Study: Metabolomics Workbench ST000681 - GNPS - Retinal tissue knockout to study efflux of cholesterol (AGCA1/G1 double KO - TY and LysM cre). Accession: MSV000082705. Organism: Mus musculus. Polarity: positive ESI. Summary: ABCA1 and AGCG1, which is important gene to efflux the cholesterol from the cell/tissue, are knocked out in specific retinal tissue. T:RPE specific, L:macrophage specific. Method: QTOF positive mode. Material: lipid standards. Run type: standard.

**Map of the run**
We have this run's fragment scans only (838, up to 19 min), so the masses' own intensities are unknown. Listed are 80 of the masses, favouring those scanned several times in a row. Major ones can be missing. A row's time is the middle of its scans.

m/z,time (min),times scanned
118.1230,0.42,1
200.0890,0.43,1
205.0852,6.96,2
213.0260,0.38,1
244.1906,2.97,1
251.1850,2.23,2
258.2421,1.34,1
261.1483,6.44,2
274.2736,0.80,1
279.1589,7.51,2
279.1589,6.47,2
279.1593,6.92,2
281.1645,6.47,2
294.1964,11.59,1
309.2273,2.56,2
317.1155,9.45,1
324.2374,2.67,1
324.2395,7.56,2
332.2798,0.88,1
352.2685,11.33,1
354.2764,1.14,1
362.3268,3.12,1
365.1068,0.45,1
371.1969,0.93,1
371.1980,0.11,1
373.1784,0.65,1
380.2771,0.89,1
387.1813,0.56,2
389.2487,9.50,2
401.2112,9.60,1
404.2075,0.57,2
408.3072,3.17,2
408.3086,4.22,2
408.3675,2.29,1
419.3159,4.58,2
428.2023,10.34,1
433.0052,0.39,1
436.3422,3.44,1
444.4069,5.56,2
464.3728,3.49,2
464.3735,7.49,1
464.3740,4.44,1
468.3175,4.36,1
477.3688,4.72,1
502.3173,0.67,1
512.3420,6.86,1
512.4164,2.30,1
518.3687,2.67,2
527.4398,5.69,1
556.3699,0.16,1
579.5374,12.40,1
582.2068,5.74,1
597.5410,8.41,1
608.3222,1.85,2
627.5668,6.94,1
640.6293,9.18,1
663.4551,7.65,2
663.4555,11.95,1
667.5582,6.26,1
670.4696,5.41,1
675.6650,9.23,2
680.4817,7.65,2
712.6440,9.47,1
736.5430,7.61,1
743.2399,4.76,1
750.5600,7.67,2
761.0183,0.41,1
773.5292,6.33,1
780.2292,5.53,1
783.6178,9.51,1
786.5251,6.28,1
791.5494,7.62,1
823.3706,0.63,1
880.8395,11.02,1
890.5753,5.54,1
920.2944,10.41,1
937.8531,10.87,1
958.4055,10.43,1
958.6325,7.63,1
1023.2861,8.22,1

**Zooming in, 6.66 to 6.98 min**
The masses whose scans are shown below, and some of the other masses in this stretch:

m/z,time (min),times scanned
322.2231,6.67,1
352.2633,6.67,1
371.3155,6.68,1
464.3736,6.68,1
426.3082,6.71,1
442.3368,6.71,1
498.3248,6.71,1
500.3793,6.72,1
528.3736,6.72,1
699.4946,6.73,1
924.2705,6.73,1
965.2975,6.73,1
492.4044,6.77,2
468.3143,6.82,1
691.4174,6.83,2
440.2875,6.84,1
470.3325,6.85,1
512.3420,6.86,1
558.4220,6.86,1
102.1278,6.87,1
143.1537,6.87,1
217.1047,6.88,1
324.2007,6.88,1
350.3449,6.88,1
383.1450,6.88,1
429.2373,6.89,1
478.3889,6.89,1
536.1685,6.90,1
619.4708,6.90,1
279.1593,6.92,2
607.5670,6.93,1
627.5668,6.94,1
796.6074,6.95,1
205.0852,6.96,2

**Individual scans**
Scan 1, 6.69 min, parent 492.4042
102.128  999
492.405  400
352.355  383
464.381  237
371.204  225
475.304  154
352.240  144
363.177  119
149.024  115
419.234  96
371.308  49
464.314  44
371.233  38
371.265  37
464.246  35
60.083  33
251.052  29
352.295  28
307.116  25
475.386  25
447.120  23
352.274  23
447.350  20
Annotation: Fragments with one fitting formula: 102.128 C6H16N+. Formula candidates: C30H54NO4+ 0.25.

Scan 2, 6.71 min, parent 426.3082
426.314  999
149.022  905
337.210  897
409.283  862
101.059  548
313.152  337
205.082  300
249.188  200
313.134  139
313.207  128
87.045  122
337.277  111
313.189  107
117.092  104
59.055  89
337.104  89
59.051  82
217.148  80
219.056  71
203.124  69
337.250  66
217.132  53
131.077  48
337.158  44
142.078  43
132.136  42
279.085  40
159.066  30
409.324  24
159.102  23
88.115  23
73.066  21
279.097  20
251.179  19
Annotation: Fragments with one fitting formula: 117.092 C6H13O2+, 87.045 C4H7O2+. Formula candidates: C24H41N3NaO2+ 0.15.

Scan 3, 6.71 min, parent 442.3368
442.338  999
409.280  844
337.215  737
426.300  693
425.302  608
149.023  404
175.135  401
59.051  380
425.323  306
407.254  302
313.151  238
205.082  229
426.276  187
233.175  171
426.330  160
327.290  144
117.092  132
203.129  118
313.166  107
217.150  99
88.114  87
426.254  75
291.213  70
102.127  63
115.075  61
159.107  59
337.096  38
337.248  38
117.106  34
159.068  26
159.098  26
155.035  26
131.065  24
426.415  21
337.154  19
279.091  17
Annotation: Best ion formula, uncertain: C21H48NO8+. The call may need more than this one scan. Much of the strong signal is not assigned to this ion.

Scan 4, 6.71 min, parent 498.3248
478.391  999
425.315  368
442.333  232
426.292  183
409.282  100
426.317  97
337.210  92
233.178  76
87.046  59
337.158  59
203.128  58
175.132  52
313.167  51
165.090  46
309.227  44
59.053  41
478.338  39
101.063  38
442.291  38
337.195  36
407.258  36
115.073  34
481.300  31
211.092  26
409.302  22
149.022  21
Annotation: Best ion formula, uncertain: C27H48NO5S+. The call may need more than this one scan. Much of the strong signal is not assigned to this ion.

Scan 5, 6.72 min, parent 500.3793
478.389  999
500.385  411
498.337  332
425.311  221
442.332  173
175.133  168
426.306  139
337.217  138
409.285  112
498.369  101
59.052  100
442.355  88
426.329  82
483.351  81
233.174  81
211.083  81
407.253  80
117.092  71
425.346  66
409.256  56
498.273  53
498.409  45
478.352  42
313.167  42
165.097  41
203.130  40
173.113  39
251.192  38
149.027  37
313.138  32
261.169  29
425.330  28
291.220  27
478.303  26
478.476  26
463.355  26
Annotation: Best ion formula, uncertain: C24H54NO9+. The call may need more than this one scan. Much of the strong signal is not assigned to this ion.

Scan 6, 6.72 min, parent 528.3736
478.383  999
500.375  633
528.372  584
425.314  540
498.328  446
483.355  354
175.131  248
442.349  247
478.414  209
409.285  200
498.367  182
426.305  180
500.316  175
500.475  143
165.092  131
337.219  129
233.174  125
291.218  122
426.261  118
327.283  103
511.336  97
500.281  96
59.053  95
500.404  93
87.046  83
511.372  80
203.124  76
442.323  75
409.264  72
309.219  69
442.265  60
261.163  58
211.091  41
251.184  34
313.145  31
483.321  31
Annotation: Best ion formula, uncertain: C25H54NO10+. The call may need more than this one scan.

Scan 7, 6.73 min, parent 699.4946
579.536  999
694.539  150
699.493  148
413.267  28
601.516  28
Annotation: Best ion formula, uncertain: C37H73NaO8P+. A better scan would help confirm this.

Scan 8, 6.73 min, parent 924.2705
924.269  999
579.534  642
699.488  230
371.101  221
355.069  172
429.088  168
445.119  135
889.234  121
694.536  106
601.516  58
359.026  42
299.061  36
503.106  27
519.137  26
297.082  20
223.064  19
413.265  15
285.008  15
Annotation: Likely siloxane background ion. A better scan would help confirm this.

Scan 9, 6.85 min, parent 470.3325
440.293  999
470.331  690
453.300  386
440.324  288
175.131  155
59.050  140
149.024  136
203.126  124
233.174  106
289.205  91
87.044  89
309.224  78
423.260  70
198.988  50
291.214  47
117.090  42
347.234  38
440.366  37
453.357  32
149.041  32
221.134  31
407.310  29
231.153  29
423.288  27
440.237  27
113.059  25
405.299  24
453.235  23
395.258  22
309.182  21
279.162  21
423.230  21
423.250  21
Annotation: Fragments with one fitting formula: 87.044 C4H7O2+, 59.050 C3H7O+.

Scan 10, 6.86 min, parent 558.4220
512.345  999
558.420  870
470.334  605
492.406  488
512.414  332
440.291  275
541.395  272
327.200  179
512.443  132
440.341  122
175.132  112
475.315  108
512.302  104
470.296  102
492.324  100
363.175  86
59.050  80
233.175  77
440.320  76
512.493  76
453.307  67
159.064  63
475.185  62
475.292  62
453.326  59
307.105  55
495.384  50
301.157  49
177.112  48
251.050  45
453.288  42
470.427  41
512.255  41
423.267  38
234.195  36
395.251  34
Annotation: Mass differences fit NH3 to 541.395, CH2O2 to 512.414.

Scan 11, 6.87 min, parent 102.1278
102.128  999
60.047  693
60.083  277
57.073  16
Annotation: Best ion formula, uncertain: C6H16N+.

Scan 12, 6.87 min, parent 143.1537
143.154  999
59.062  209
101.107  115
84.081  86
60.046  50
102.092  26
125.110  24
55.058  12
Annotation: C8H19N2+; most likely C8H18N2 as [M+H]+. No structure assigned.

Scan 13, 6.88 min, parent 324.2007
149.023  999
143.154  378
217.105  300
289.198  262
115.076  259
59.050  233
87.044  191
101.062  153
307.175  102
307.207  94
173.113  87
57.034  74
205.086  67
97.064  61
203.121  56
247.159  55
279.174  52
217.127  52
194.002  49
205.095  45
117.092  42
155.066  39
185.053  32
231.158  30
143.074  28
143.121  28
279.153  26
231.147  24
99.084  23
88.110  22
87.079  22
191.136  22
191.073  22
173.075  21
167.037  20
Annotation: Best ion formula, uncertain: C14H30NO7+. The call may need more than this one scan.
Annotated peaks: 57.034 C3H5O+; 59.050 C3H7O+; 87.044 C4H7O2+; 97.064 C6H9O+; 115.076 C6H11O2+; 117.092 C6H13O2+; 149.023 C8H5O3+; 307.175 C14H27O7+ loss of NH3

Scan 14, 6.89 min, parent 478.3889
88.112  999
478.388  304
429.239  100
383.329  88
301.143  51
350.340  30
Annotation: Best ion formula, uncertain: C29H52NO4+. Likely class: Steroids and steroid derivatives.
Annotated peaks: 88.112 C5H14N+; 383.329 C27H43O+; 478.388 C29H52NO4+ (precursor)

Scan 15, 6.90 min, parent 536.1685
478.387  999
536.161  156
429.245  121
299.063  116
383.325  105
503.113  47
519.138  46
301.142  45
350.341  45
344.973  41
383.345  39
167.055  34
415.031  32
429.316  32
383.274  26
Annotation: Likely siloxane background ion. A better scan would help confirm this.

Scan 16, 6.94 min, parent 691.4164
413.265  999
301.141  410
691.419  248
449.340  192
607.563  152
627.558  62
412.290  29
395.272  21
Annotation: C40H60NaO8+; most likely C40H60O8 as [M+Na]+. No structure assigned.
Structure candidates for C40H60O8 [M+Na]+, most likely first: CCC(C)C(=O)c1c(O)c(CC=C(C)C)c(O)c(C(CCCCC(C)C)c2c(O)c(CC=C(C)C)c(O)c(C(O)C(C)CC)c2O)c1O (in silico) 0.19; something else 0.81

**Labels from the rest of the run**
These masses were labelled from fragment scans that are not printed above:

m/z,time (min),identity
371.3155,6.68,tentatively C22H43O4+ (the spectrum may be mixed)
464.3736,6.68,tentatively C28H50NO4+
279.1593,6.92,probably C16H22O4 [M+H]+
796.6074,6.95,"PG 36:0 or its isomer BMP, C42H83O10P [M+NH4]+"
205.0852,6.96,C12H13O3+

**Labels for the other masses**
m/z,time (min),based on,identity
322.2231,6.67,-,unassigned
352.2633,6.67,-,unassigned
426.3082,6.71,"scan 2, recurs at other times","unassigned (perhaps background, or a peak's tail)"
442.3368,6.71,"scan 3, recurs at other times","tentatively C21H48NO8+ (the spectrum may be mixed) (perhaps background, or a peak's tail)"
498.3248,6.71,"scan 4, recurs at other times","tentatively C27H48NO5S+ (the spectrum may be mixed) (perhaps background, or a peak's tail)"
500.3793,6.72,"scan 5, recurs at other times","tentatively C24H54NO9+ (the spectrum may be mixed) (perhaps background, or a peak's tail)"
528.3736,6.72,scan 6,tentatively C25H54NO10+
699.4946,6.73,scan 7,tentatively C37H73NaO8P+
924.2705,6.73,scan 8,probably a siloxane background ion
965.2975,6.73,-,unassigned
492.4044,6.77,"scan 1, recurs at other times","unassigned (perhaps background, or a peak's tail)"
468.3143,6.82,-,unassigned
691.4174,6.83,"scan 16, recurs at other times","probably C40H60O8 [M+Na]+ (perhaps background, or a peak's tail)"
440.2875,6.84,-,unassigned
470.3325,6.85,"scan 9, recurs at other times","unassigned (perhaps background, or a peak's tail)"
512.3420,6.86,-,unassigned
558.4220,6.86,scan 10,unassigned
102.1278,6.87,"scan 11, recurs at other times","tentatively C6H16N+ (perhaps background, or a peak's tail)"
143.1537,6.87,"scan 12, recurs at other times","probably C8H18N2 [M+H]+ (perhaps background, or a peak's tail)"
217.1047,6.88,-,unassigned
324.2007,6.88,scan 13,tentatively C14H30NO7+
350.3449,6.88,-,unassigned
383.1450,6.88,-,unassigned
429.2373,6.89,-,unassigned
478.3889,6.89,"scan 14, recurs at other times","tentatively C29H52NO4+ (perhaps background, or a peak's tail)"
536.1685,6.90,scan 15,probably a siloxane background ion
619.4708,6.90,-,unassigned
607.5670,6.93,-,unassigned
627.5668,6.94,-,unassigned